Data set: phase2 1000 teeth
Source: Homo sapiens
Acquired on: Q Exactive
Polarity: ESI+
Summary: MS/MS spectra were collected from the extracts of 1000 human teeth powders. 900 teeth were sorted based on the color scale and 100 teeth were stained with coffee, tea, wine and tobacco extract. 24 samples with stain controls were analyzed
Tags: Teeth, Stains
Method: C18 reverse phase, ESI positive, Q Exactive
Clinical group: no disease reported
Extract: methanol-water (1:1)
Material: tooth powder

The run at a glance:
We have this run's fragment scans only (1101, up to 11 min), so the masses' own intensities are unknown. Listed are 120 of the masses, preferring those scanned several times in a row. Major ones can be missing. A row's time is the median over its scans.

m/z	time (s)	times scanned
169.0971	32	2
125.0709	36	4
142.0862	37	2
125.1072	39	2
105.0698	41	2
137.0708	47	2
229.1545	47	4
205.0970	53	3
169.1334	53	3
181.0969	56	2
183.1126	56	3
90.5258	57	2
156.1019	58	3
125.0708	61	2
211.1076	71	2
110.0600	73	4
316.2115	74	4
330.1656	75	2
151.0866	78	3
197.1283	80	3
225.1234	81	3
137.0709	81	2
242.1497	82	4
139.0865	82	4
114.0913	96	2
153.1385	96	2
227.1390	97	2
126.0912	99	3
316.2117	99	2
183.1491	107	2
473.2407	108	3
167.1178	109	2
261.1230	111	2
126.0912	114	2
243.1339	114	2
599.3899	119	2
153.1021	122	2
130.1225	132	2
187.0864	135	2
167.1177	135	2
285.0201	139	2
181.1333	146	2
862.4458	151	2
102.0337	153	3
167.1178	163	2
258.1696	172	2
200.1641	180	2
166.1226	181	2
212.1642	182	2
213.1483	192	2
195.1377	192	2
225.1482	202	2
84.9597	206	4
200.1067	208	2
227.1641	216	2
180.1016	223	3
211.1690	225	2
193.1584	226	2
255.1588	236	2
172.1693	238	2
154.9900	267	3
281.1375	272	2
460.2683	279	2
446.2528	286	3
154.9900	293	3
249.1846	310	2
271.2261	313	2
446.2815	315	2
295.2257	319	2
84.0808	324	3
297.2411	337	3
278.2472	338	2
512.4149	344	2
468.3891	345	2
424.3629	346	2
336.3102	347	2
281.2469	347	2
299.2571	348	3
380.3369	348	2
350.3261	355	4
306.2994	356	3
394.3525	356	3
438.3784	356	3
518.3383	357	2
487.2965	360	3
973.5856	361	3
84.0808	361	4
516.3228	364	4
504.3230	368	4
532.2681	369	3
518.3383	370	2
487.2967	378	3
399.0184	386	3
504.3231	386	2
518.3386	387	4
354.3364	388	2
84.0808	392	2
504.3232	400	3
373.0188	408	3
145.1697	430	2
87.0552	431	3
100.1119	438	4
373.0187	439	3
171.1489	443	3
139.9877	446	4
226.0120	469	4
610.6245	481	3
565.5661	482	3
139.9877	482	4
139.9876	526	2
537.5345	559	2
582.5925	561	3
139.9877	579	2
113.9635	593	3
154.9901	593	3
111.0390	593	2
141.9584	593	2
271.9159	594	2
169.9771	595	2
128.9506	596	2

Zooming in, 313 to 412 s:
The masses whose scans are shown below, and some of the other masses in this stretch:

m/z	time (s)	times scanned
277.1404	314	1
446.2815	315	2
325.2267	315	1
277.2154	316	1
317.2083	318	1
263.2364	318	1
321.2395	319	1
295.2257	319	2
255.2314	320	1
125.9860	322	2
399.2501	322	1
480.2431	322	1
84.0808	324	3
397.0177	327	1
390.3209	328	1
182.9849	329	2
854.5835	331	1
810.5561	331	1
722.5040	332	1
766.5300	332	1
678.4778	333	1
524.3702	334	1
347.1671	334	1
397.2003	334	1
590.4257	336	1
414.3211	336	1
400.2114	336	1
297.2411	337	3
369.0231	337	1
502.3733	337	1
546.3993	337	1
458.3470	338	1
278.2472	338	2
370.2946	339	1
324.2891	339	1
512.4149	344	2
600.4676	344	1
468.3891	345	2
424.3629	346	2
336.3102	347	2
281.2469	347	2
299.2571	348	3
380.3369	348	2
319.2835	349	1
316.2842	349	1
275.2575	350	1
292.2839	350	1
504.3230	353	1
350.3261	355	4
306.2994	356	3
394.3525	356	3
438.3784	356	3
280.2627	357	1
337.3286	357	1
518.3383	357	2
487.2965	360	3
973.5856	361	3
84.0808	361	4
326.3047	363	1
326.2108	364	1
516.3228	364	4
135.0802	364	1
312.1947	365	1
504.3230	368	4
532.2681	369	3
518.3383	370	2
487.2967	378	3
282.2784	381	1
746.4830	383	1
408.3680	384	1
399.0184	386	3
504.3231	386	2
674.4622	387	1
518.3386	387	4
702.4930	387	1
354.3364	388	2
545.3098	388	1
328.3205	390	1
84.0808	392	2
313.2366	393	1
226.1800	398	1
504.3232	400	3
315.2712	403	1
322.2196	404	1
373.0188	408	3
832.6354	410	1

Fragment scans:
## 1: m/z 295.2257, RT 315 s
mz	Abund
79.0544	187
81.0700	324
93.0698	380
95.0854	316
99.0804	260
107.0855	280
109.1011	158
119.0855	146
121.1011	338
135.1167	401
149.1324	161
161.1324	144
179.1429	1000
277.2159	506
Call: FA 18:3;O, C18H30O3, [M+H]+ (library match). Compound class: fatty acid.
Peak assignments:
- 277.2159 C18H29O2+ (loss of H2O)
- 179.1429 C12H19O+
- 161.1324 C12H17+
- 149.1324 C11H17+
- 135.1167 C10H15+
- 121.1011 C9H13+
- 119.0855 C9H11+
- 109.1011 C8H13+
- 107.0855 C8H11+
- 99.0804 C6H11O+
- 95.0854 C7H11+
- 93.0698 C7H9+
- 81.0700 C6H9+
- 79.0544 C6H7+

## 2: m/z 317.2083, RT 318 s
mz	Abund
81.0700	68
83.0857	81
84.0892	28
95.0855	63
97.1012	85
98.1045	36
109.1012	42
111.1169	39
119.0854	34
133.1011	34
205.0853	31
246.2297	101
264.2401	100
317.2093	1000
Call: Appears at about the same time as scan 1, and together they fit one molecule, C18H30O3, as [M+H]+ there and [M+Na]+ here. So this ion is probably C18H30NaO3+.
Peak assignments:
- 317.2093 C18H30NaO3+ (precursor)
- 133.1011 C10H13+
- 119.0854 C9H11+
- 111.1169 C8H15+
- 109.1012 C8H13+
- 97.1012 C7H13+
- 95.0855 C7H11+
- 83.0857 C6H11+
- 81.0700 C6H9+

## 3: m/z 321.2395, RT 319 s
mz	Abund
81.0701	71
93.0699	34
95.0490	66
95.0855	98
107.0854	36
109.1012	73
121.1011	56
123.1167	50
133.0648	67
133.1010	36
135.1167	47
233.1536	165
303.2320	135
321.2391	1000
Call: Likely formula C18H34O3 ([M+Na]+, ion C18H34NaO3+). This ion alone may not settle the call. (p = 0.76).
Peak assignments:
- 321.2391 C18H34NaO3+ (precursor)
- 135.1167 C10H15+
- 133.1010 C10H13+
- 123.1167 C9H15+
- 121.1011 C9H13+
- 109.1012 C8H13+
- 107.0854 C8H11+
- 95.0855 C7H11+
- 95.0490 C6H7O+
- 93.0699 C7H9+
- 81.0701 C6H9+

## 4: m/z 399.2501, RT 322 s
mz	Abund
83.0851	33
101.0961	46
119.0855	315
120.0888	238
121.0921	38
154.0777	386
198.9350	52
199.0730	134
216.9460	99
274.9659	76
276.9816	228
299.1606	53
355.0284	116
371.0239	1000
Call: Best ion formula, uncertain: C18H40O7P+.

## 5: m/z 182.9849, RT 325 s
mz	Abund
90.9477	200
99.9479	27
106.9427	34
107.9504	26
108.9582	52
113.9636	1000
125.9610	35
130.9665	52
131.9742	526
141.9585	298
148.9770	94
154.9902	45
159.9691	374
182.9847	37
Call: Likely inorganic or metal-containing ion. (p = 0.80)

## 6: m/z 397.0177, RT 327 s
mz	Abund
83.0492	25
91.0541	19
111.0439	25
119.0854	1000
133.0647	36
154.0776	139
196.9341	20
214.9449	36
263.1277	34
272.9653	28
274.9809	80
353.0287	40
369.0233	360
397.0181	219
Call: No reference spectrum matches. Formula candidates: C19H14BrN2O3+, score 0.33. Neutral losses: CO to 369.0233. Low-mass fragments fit 119.0854 C9H11+.

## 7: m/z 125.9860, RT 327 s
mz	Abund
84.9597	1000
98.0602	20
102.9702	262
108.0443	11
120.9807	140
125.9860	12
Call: Probably not a sample metabolite as such: calcium adduct ion, CaC3H4NO2+. (p = 0.65)

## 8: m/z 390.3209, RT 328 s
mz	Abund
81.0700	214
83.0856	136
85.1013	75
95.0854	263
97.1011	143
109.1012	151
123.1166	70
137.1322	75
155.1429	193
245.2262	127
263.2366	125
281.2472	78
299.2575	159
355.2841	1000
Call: Probably MG 18:1;O, C21H40O5, as [M+NH4]+. (p = 0.74).
Peak assignments:
- 355.2841 C21H39O4+ (loss of H2O + NH3)
- 299.2575 C18H35O3+ (loss of C3H9NO2)
- 281.2472 C18H33O2+
- 263.2366 C18H31O+
- 245.2262 C18H29+
- 155.1429 C10H19O+
- 137.1322 C10H17+
- 123.1166 C9H15+
- 109.1012 C8H13+
- 97.1011 C7H13+
- 95.0854 C7H11+
- 85.1013 C6H13+
- 83.0856 C6H11+
- 81.0700 C6H9+

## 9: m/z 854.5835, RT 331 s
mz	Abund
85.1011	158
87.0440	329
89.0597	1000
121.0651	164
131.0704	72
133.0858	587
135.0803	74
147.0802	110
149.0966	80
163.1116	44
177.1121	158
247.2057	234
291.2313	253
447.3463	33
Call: [M+NH4]+ of C43H80O15; a weak lead is CCCCCCCCCc1ccc(OCCOCCOCCOCCOCCOCCOCCOCCOCCOCCOCCOCCOCCOCCO)cc1 or something close to it. (p = 0.52).
Ranked candidates for C43H80O15 [M+NH4]+:
- 0.33 CCCCCCCCCc1ccc(OCCOCCOCCOCCOCCOCCOCCOCCOCCOCCOCCOCCOCCOCCO)cc1
- 0.06 CCC(C)CCC(CC)c1ccc(OCCOCCOCCOCCOCCOCCOCCOCCOCCOCCOCCOCCOCCOCCO)cc1
- 0.04 CCCCCCC(C)(C)c1ccc(OCCOCCOCCOCCOCCOCCOCCOCCOCCOCCOCCOCCOCCOCCO)cc1
- 0.57 not listed
Peak assignments:
- 291.2313 C19H31O2+
- 247.2057 C17H27O+
- 177.1121 C8H17O4+
- 163.1116 C11H15O+
- 149.0966 C10H13O+
- 147.0802 C10H11O+
- 135.0803 C9H11O+
- 133.0858 C6H13O3+
- 131.0704 C6H11O3+
- 121.0651 C8H9O+
- 89.0597 C4H9O2+
- 87.0440 C4H7O2+
- 85.1011 C6H13+

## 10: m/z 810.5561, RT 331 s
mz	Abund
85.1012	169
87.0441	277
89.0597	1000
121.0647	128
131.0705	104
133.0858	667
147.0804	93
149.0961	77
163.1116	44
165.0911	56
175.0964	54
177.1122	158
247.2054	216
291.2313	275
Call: [M+NH4]+ of C41H76O14; a weak lead is CCCCCCCCCc1ccc(OCCOCCOCCOCCOCCOCCOCCOCCOCCOCCOCCOCCOCCO)cc1 or something close to it. (p = 0.52). Likely class: Phenol ethers.
Ranked candidates for C41H76O14 [M+NH4]+:
- 0.23 CCCCCCCCCc1ccc(OCCOCCOCCOCCOCCOCCOCCOCCOCCOCCOCCOCCOCCO)cc1
- 0.05 CCCCCCC(C)(C)c1ccc(OCCOCCOCCOCCOCCOCCOCCOCCOCCOCCOCCOCCOCCO)cc1
- 0.05 CCC(C)CCC(CC)c1ccc(OCCOCCOCCOCCOCCOCCOCCOCCOCCOCCOCCOCCOCCO)cc1
- 0.03 CCCCCC(C)(CC)c1ccc(OCCOCCOCCOCCOCCOCCOCCOCCOCCOCCOCCOCCOCCO)cc1
- 0.64 not listed
Peak assignments:
- 291.2313 C19H31O2+
- 247.2054 C17H27O+
- 177.1122 C8H17O4+
- 175.0964 C8H15O4+
- 165.0911 C10H13O2+
- 163.1116 C11H15O+
- 149.0961 C10H13O+
- 147.0804 C10H11O+
- 133.0858 C6H13O3+
- 131.0705 C6H11O3+
- 121.0647 C8H9O+
- 89.0597 C4H9O2+
- 87.0441 C4H7O2+
- 85.1012 C6H13+

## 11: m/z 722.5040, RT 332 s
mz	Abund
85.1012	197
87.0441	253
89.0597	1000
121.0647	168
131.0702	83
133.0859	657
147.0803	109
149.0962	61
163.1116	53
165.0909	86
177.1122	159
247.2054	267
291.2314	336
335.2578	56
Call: [M+NH4]+ of C37H68O12; a weak lead is CCCCCCCCCc1ccc(OCCOCCOCCOCCOCCOCCOCCOCCOCCOCCOCCO)cc1 or something close to it. (p = 0.52). Likely class: Phenol ethers.
Ranked candidates for C37H68O12 [M+NH4]+:
- 0.34 CCCCCCCCCc1ccc(OCCOCCOCCOCCOCCOCCOCCOCCOCCOCCOCCO)cc1
- 0.09 CCCCCCC(C)(C)c1ccc(OCCOCCOCCOCCOCCOCCOCCOCCOCCOCCOCCO)cc1
- 0.04 CCC(C)CCC(CC)c1ccc(OCCOCCOCCOCCOCCOCCOCCOCCOCCOCCOCCO)cc1
- 0.53 not listed
Peak assignments:
- 335.2578 C21H35O3+
- 291.2314 C19H31O2+
- 247.2054 C17H27O+
- 177.1122 C8H17O4+
- 165.0909 C10H13O2+
- 163.1116 C11H15O+
- 149.0962 C10H13O+
- 147.0803 C10H11O+
- 133.0859 C6H13O3+
- 131.0702 C6H11O3+
- 121.0647 C8H9O+
- 89.0597 C4H9O2+
- 87.0441 C4H7O2+
- 85.1012 C6H13+

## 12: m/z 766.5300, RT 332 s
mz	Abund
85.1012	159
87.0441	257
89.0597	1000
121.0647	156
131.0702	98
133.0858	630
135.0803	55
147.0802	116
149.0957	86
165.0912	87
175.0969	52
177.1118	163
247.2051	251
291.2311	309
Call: [M+NH4]+ of C39H72O13; a weak lead is CCCCCCCCCc1ccc(OCCOCCOCCOCCOCCOCCOCCOCCOCCOCCOCCOCCO)cc1 or something close to it. (p = 0.52).
Ranked candidates for C39H72O13 [M+NH4]+:
- 0.33 CCCCCCCCCc1ccc(OCCOCCOCCOCCOCCOCCOCCOCCOCCOCCOCCOCCO)cc1
- 0.04 CCCCCCC(C)(C)c1ccc(OCCOCCOCCOCCOCCOCCOCCOCCOCCOCCOCCOCCO)cc1
- 0.63 not listed
Peak assignments:
- 291.2311 C19H31O2+
- 247.2051 C17H27O+
- 177.1118 C8H17O4+
- 175.0969 C8H15O4+
- 165.0912 C10H13O2+
- 149.0957 C10H13O+
- 147.0802 C10H11O+
- 135.0803 C9H11O+
- 133.0858 C6H13O3+
- 131.0702 C6H11O3+
- 121.0647 C8H9O+
- 89.0597 C4H9O2+
- 87.0441 C4H7O2+
- 85.1012 C6H13+

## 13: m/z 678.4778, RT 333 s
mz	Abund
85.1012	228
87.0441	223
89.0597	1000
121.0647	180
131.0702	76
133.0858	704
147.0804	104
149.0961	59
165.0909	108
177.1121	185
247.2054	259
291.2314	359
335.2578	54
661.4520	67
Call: [M+NH4]+ of C35H64O11; a weak lead is CCCCCCCCCc1ccc(OCCOCCOCCOCCOCCOCCOCCOCCOCCOCCO)cc1 or something close to it. (p = 0.52). Likely class: Phenol ethers.
Ranked candidates for C35H64O11 [M+NH4]+:
- 0.18 CCCCCCCCCc1ccc(OCCOCCOCCOCCOCCOCCOCCOCCOCCOCCO)cc1
- 0.14 CCCCCCC(C)(C)c1ccc(OCCOCCOCCOCCOCCOCCOCCOCCOCCOCCO)cc1
- 0.06 CC(C)CC(C)CC(C)c1ccc(OCCOCCOCCOCCOCCOCCOCCOCCOCCOCCO)cc1
- 0.62 not listed
Peak assignments:
- 661.4520 C35H65O11+ (loss of NH3)
- 335.2578 C21H35O3+
- 291.2314 C19H31O2+
- 247.2054 C17H27O+
- 177.1121 C8H17O4+
- 165.0909 C10H13O2+
- 149.0961 C10H13O+
- 147.0804 C10H11O+
- 133.0858 C6H13O3+
- 131.0702 C6H11O3+
- 121.0647 C8H9O+
- 89.0597 C4H9O2+
- 87.0441 C4H7O2+
- 85.1012 C6H13+

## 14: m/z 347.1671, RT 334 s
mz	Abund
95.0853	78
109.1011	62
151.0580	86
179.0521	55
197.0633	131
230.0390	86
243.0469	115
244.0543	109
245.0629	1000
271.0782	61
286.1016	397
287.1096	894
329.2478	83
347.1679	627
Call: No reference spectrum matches. Formula candidates: C20H27O3S+, score 0.27. Low-mass fragments fit 109.1011 C8H13+, 95.0853 C7H11+.

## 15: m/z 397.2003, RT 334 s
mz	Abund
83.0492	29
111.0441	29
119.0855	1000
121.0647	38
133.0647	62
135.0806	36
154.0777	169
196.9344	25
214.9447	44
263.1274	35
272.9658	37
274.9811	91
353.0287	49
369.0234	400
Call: Ion formula C24H29O5+; adduct and structure open. A better scan would help confirm this. (p = 0.94).
Ranked candidates for C24H30O6 [M+H-H2O]+:
- 0.17 Dimethyldibenzylidene sorbitol, Cc1ccc(C2OC3COC(c4ccc(C)c(C)c4)OC3C(C(O)CO)O2)cc1C
- 0.06 Cc1ccc(C)c(C2OC3COC(c4cc(C)ccc4C)OC3C(C(O)CO)O2)c1
- 0.77 not listed
Peak assignments:
- 154.0777 C12H10+•
- 133.0647 C9H9O+
- 119.0855 C9H11+

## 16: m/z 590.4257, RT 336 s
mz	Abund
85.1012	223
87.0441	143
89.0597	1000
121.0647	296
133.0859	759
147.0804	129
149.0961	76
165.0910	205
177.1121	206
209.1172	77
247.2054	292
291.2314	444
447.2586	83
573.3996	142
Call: [M+NH4]+ of C31H56O9; a weak lead is CCCCCCCCCc1ccc(OCCOCCOCCOCCOCCOCCOCCOCCO)cc1 or something close to it. (p = 0.52). Likely class: Phenol ethers.
Ranked candidates for C31H56O9 [M+NH4]+:
- 0.30 CCCCCCCCCc1ccc(OCCOCCOCCOCCOCCOCCOCCOCCO)cc1
- 0.20 CCCCCCC(C)(C)c1ccc(OCCOCCOCCOCCOCCOCCOCCOCCO)cc1
- 0.50 not listed
Peak assignments:
- 573.3996 C31H57O9+ (loss of NH3)
- 447.2586 C22H39O9+
- 291.2314 C19H31O2+
- 247.2054 C17H27O+
- 209.1172 C12H17O3+
- 165.0910 C10H13O2+
- 149.0961 C10H13O+
- 147.0804 C10H11O+
- 121.0647 C8H9O+
- 87.0441 C4H7O2+
- 85.1012 C6H13+

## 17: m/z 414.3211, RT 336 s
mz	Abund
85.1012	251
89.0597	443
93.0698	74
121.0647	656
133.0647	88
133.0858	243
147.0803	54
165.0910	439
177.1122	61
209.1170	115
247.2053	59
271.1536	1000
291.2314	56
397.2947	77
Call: Likely formula C23H40O5 ([M+NH4]+, ion C23H44NO5+). (p = 1.00).
Peak assignments:
- 397.2947 C23H41O5+ (loss of NH3)
- 271.1536 C14H23O5+
- 209.1170 C12H17O3+
- 165.0910 C10H13O2+
- 147.0803 C10H11O+
- 133.0647 C9H9O+
- 121.0647 C8H9O+
- 93.0698 C7H9+
- 85.1012 C6H13+

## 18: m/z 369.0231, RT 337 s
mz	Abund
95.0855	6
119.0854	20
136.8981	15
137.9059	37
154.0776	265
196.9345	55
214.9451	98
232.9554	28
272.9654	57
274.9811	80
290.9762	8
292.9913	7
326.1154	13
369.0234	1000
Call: Likely inorganic or metal-containing ion. (p = 0.80)

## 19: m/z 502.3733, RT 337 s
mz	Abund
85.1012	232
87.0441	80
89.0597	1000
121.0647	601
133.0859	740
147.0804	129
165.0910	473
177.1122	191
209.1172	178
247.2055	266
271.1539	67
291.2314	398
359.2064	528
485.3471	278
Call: Likely formula C27H48O7 ([M+NH4]+, ion C27H52NO7+). (p = 1.00). Likely class: Benzene and substituted derivatives.
Ranked candidates for C27H48O7 [M+NH4]+:
- 0.21 CCCCCCC(C)(C)c1ccc(OCCOCCOCCOCCOCCOCCO)cc1
- 0.14 CCCCCCCCCc1ccc(OCCOCCOCCOCCOCCOCCO)cc1
- 0.65 not listed
Peak assignments:
- 485.3471 C27H49O7+ (loss of NH3)
- 359.2064 C18H31O7+
- 271.1539 C14H23O5+
- 247.2055 C17H27O+
- 209.1172 C12H17O3+
- 165.0910 C10H13O2+
- 147.0804 C10H11O+
- 121.0647 C8H9O+
- 87.0441 C4H7O2+
- 85.1012 C6H13+

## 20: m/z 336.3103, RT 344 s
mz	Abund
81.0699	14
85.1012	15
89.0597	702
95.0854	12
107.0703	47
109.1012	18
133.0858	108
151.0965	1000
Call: [M+NH4]+ of C18H38O4; probably Triethylene Glycol Monododecyl Ether, CCCCCCCCCCCCOCCOCCOCCO or a near isomer. (p = 0.71). Likely class: Organooxygen compounds.
Peak assignments:
- 151.0965 C6H15O4+
- 107.0703 C4H11O3+

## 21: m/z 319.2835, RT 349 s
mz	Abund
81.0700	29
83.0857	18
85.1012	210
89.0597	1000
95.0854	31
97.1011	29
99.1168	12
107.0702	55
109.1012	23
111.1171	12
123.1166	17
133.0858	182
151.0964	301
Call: Appears at about the same time as scan 20, and the two masses fit one molecule, C18H38O4, as [M+NH4]+ there and [M+H]+ here. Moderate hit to Triethylene Glycol Monododecyl Ether, CCCCCCCCCCCCOCCOCCOCCO; C18H38O4 as [M+H]+. The formula is firmer than the structure. Branching and double-bond position are not determined by this spectrum.
Peak assignments:
- 151.0964 C6H15O4+
- 111.1171 C8H15+
- 107.0702 C4H11O3+
- 99.1168 C7H15+
- 97.1011 C7H13+
- 85.1012 C6H13+

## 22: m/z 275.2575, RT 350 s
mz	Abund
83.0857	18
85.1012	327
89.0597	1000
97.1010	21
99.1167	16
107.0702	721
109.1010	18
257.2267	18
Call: Ion formula C16H35O3+; adduct and structure open. (p = 1.00).
Peak assignments:
- 107.0702 C4H11O3+
- 85.1012 C6H13+

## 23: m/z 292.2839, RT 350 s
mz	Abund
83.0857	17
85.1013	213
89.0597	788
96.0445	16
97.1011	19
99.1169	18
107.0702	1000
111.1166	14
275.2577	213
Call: [M+NH4]+ of C16H34O3; a weak lead is 2-(2-dodecoxyethoxy)ethanol, CCCCCCCCCCCCOCCOCCO or something close to it. (p = 0.54). Likely class: Organooxygen compounds.
Peak assignments:
- 275.2577 C16H35O3+ (loss of NH3)
- 107.0702 C4H11O3+
- 85.1013 C6H13+

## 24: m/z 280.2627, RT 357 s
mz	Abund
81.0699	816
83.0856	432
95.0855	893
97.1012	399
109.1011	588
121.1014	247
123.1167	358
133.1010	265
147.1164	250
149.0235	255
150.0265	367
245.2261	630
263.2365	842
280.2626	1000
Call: Ion formula C18H34NO+; adduct and structure open. (p = 0.99).
Peak assignments:
- 280.2626 C18H34NO+ (precursor)
- 263.2365 C18H31O+ (loss of NH3)
- 245.2261 C18H29+ (loss of H2O + NH3)
- 147.1164 C11H15+
- 133.1010 C10H13+
- 123.1167 C9H15+
- 121.1014 C9H13+
- 109.1011 C8H13+
- 97.1012 C7H13+
- 95.0855 C7H11+
- 83.0856 C6H11+
- 81.0699 C6H9+

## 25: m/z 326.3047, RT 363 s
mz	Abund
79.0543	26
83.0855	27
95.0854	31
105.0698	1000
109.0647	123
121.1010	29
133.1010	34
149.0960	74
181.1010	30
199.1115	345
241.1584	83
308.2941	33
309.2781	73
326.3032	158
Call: Ion formula C20H40NO2+; adduct and structure open. (p = 1.00).
Peak assignments:
- 326.3032 C20H40NO2+ (precursor)
- 309.2781 C20H37O2+ (loss of NH3)
- 149.0960 C10H13O+
- 109.0647 C7H9O+
- 105.0698 C8H9+

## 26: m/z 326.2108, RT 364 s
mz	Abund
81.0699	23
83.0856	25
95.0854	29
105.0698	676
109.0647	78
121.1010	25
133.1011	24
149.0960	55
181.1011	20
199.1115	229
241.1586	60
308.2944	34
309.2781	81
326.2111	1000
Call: Ion formula C21H28NO2+; adduct and structure open. (p = 1.00).
Peak assignments:
- 326.2111 C21H28NO2+ (precursor)
- 241.1586 C17H21O+ (loss of C4H7NO)
- 199.1115 C14H15O+
- 149.0960 C10H13O+
- 109.0647 C7H9O+
- 105.0698 C8H9+
- 95.0854 C7H11+

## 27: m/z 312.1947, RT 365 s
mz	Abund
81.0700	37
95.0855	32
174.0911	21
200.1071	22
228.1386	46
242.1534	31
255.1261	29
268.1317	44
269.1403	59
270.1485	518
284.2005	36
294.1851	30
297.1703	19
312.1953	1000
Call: Likely formula C20H25NO2 ([M+H]+, ion C20H26NO2+). (p = 0.73).
Ranked candidates for C20H25NO2 [M+H]+:
- 0.23 CC1=CC(=O)C(C(C)C)=CC1=Nc1cc(C(C)C)c(O)cc1C
- 0.06 Cc1cn2c3c4c(cc(O)c13)C(C)(C(C)C)CCC4(C)CC2=O
- 0.03 CC(C)C1=CC(=O)C2=C3NC(=O)C4=C3C(C)(CCC4)CCC12C (in silico)
- 0.68 not listed
Peak assignments:
- 312.1953 C20H26NO2+ (precursor)
- 294.1851 C20H24NO+ (loss of H2O)
- 284.2005 C19H26NO+ (loss of CO)
- 270.1485 C17H20NO2+ (loss of C3H6)
- 269.1403 C17H19NO2+•
- 242.1534 C16H20NO+ (loss of C4H6O)
- 228.1386 C15H18NO+ (loss of C5H8O)
- 200.1071 C13H14NO+
- 174.0911 C11H12NO+
- 95.0855 C7H11+
- 81.0700 C6H9+

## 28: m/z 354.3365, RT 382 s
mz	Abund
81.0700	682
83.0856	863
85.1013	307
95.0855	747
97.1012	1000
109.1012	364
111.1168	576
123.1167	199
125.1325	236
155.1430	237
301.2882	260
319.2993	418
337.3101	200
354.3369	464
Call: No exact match. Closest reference: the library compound, NCCCCCCCCCCCCCCCC(=O)C1CCCCC1 ([M+H]+ 338.3417), shifted by +15.9949 (+O). So [M+H]+ of C22H43NO2. The link is tentative.
Peak assignments:
- 354.3369 C22H44NO2+ (precursor)
- 337.3101 C22H41O2+ (loss of NH3)
- 319.2993 C22H39O+ (loss of H2O + NH3)
- 125.1325 C9H17+
- 123.1167 C9H15+
- 111.1168 C8H15+
- 109.1012 C8H13+
- 97.1012 C7H13+
- 95.0855 C7H11+
- 85.1013 C6H13+
- 83.0856 C6H11+
- 81.0700 C6H9+

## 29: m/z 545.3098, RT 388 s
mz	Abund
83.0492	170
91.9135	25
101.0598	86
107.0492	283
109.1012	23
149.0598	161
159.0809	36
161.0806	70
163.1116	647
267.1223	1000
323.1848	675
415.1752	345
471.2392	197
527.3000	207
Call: Ion formula C31H45O8+; adduct and structure open. (p = 1.00). Likely class: Benzene and substituted derivatives.
Peak assignments:
- 527.3000 C31H43O7+ (loss of H2O)
- 471.2392 C27H35O7+ (loss of C4H10O)
- 415.1752 C23H27O7+
- 323.1848 C18H27O5+
- 267.1223 C14H19O5+
- 163.1116 C11H15O+
- 161.0806 C7H13O4+
- 149.0598 C9H9O2+
- 107.0492 C7H7O+
- 101.0598 C5H9O2+
- 83.0492 C5H7O+

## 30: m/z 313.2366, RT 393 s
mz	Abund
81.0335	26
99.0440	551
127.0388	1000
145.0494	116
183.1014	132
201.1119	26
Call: Likely formula C18H32O4 ([M+H]+, ion C18H33O4+). (p = 0.94).
Peak assignments:
- 183.1014 C10H15O3+
- 145.0494 C6H9O4+
- 127.0388 C6H7O3+
- 99.0440 C5H7O2+

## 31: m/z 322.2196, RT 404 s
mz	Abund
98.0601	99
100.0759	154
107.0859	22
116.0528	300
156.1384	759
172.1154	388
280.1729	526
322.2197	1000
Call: Best ion formula, uncertain: C19H32NOS+. (p = 0.84).
Peak assignments:
- 322.2197 C19H32NOS+ (precursor)
- 280.1729 C16H26NOS+ (loss of C3H6)
- 172.1154 C9H18NS+
- 156.1384 C9H18NO+
- 116.0528 C5H10NS+
- 100.0759 C5H10NO+
- 98.0601 C5H8NO+

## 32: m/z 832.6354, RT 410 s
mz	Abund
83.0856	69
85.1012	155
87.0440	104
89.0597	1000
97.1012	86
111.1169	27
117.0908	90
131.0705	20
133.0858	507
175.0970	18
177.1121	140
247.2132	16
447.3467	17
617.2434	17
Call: Likely formula C42H86O14 ([M+NH4]+, ion C42H90NO14+). (p = 0.96). Likely class: Organooxygen compounds.
Peak assignments:
- 177.1121 C8H17O4+
- 133.0858 C6H13O3+
- 117.0908 C6H13O2+
- 97.1012 C7H13+
- 89.0597 C4H9O2+
- 87.0440 C4H7O2+
- 85.1012 C6H13+
- 83.0856 C6H11+

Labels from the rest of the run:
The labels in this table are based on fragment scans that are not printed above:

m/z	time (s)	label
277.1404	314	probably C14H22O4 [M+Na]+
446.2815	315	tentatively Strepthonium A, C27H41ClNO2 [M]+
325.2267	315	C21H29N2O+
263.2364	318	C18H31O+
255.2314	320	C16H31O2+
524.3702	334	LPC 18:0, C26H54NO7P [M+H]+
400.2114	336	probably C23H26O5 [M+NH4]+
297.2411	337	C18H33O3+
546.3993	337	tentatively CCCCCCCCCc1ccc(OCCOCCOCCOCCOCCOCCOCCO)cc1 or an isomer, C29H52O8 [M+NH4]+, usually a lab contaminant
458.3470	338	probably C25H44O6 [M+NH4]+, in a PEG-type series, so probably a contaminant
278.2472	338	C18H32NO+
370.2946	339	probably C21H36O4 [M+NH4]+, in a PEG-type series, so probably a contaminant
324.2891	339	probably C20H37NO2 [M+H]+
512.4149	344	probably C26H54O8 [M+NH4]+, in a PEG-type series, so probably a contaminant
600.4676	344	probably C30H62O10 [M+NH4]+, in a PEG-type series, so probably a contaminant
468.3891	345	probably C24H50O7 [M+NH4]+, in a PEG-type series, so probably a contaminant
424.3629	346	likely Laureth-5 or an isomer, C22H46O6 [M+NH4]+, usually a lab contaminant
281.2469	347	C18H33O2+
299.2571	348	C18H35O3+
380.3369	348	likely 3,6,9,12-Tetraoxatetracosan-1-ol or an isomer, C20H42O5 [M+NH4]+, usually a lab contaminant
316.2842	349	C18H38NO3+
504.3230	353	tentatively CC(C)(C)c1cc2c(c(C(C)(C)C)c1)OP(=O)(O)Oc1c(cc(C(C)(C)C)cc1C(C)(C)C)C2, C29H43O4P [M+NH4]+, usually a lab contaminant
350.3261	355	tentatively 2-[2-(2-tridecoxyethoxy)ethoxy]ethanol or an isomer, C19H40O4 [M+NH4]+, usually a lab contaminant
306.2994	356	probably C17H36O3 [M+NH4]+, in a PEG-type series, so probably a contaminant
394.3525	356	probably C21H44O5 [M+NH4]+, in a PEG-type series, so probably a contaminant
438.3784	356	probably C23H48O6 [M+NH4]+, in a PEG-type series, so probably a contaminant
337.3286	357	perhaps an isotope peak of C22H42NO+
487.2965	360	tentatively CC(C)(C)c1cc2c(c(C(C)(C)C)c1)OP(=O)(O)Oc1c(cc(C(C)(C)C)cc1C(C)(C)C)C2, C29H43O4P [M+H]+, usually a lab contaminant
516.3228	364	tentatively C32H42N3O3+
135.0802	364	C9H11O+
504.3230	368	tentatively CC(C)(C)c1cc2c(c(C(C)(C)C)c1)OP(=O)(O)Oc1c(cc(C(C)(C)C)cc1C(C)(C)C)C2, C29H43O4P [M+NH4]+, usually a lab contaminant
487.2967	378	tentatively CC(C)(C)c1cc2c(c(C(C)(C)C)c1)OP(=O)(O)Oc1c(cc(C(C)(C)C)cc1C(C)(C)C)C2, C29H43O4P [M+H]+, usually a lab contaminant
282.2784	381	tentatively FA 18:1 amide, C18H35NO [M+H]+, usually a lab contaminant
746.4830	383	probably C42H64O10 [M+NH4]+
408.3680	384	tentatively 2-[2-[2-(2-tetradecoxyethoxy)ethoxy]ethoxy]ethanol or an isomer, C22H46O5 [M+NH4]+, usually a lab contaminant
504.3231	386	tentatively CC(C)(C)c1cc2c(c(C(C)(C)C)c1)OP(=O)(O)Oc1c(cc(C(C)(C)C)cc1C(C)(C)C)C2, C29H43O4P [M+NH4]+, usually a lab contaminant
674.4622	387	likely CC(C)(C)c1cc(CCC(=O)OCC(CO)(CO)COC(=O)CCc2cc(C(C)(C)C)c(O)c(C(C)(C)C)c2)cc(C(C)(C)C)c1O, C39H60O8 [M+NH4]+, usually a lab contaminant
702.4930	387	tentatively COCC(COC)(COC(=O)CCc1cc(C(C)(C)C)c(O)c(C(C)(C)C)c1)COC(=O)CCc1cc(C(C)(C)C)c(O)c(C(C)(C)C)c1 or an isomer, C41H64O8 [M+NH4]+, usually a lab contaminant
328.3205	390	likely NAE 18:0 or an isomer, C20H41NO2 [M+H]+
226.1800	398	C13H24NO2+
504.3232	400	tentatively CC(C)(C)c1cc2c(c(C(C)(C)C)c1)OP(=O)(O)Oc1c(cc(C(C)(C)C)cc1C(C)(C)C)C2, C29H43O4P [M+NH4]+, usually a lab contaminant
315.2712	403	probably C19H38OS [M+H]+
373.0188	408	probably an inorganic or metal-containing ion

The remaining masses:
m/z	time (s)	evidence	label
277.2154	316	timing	probably [M+H-H2O]+ of the molecule that gives 295.2257 (putatively FA 18:3;O)
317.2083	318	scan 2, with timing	probably [M+Na]+ of the molecule that gives 295.2257 (putatively FA 18:3;O)
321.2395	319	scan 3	probably C18H34O3 [M+Na]+
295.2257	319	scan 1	putatively FA 18:3;O, C18H30O3 [M+H]+
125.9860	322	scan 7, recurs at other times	probably a calcium adduct ion (perhaps background, or a peak's tail)
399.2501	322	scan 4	tentatively C18H40O7P+
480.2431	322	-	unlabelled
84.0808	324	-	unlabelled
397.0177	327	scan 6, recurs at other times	unlabelled (perhaps background, or a peak's tail)
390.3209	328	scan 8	likely MG 18:1;O, C21H40O5 [M+NH4]+
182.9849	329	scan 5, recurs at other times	probably an inorganic or metal-containing ion (perhaps background, or a peak's tail)
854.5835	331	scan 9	tentatively CCCCCCCCCc1ccc(OCCOCCOCCOCCOCCOCCOCCOCCOCCOCCOCCOCCOCCOCCO)cc1 or an isomer, C43H80O15 [M+NH4]+, usually a lab contaminant
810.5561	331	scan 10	tentatively CCCCCCCCCc1ccc(OCCOCCOCCOCCOCCOCCOCCOCCOCCOCCOCCOCCOCCO)cc1 or an isomer, C41H76O14 [M+NH4]+, usually a lab contaminant
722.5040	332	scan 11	tentatively CCCCCCCCCc1ccc(OCCOCCOCCOCCOCCOCCOCCOCCOCCOCCOCCO)cc1 or an isomer, C37H68O12 [M+NH4]+, usually a lab contaminant
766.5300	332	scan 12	tentatively CCCCCCCCCc1ccc(OCCOCCOCCOCCOCCOCCOCCOCCOCCOCCOCCOCCO)cc1 or an isomer, C39H72O13 [M+NH4]+, usually a lab contaminant
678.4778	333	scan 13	tentatively CCCCCCCCCc1ccc(OCCOCCOCCOCCOCCOCCOCCOCCOCCOCCO)cc1 or an isomer, C35H64O11 [M+NH4]+, usually a lab contaminant
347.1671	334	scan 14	unlabelled
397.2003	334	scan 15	probably C24H29O5+
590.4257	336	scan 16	tentatively CCCCCCCCCc1ccc(OCCOCCOCCOCCOCCOCCOCCOCCO)cc1 or an isomer, C31H56O9 [M+NH4]+, usually a lab contaminant
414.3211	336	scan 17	probably C23H40O5 [M+NH4]+, in a PEG-type series, so probably a contaminant
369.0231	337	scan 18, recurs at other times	probably an inorganic or metal-containing ion (perhaps background, or a peak's tail)
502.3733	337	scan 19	probably C27H48O7 [M+NH4]+, in a PEG-type series, so probably a contaminant
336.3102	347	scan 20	likely Triethylene Glycol Monododecyl Ether or an isomer, C18H38O4 [M+NH4]+, usually a lab contaminant
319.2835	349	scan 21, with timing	probably [M+H]+ of the molecule that gives 336.3102 (likely Triethylene Glycol Monododecyl Ether or an isomer), usually a lab contaminant
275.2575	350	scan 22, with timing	probably [M+H]+ of the molecule that gives 292.2839 (tentatively 2-(2-dodecoxyethoxy)ethanol or an isomer), usually a lab contaminant
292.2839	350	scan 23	tentatively 2-(2-dodecoxyethoxy)ethanol or an isomer, C16H34O3 [M+NH4]+, usually a lab contaminant
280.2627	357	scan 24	C18H34NO+
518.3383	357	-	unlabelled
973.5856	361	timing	probably [2M+H]+ of the molecule that gives 487.2965 (C29H43O4P), usually a lab contaminant
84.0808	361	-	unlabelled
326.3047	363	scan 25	C20H40NO2+
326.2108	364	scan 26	C21H28NO2+
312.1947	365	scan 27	probably C20H25NO2 [M+H]+
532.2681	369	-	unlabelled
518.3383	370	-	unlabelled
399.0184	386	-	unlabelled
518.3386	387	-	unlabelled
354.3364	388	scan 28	probably C22H43NO2 [M+H]+
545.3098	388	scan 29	C31H45O8+
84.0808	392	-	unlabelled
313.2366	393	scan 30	probably C18H32O4 [M+H]+
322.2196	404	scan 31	tentatively C19H32NOS+
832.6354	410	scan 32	probably C42H86O14 [M+NH4]+

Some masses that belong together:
- At 319 s, 3 masses probably come from one molecule, putatively FA 18:3;O (C18H30O3): 295.2257 [M+H]+, 317.2083 [M+Na]+ and 277.2154 [M+H-H2O]+.
- At 347 s, 2 masses probably come from one molecule, likely Triethylene Glycol Monododecyl Ether or an isomer (C18H38O4), usually a lab contaminant: 336.3102 [M+NH4]+ and 319.2835 [M+H]+.
- At 350 s, 2 masses probably come from one molecule, tentatively 2-(2-dodecoxyethoxy)ethanol or an isomer (C16H34O3), usually a lab contaminant: 292.2839 [M+NH4]+ and 275.2575 [M+H]+.
- At 360 s, 2 masses probably come from one molecule, tentatively CC(C)(C)c1cc2c(c(C(C)(C)C)c1)OP(=O)(O)Oc1c(cc(C(C)(C)C)cc1C(C)(C)C)C2 (C29H43O4P), usually a lab contaminant: 487.2965 [M+H]+ and 973.5856 [2M+H]+.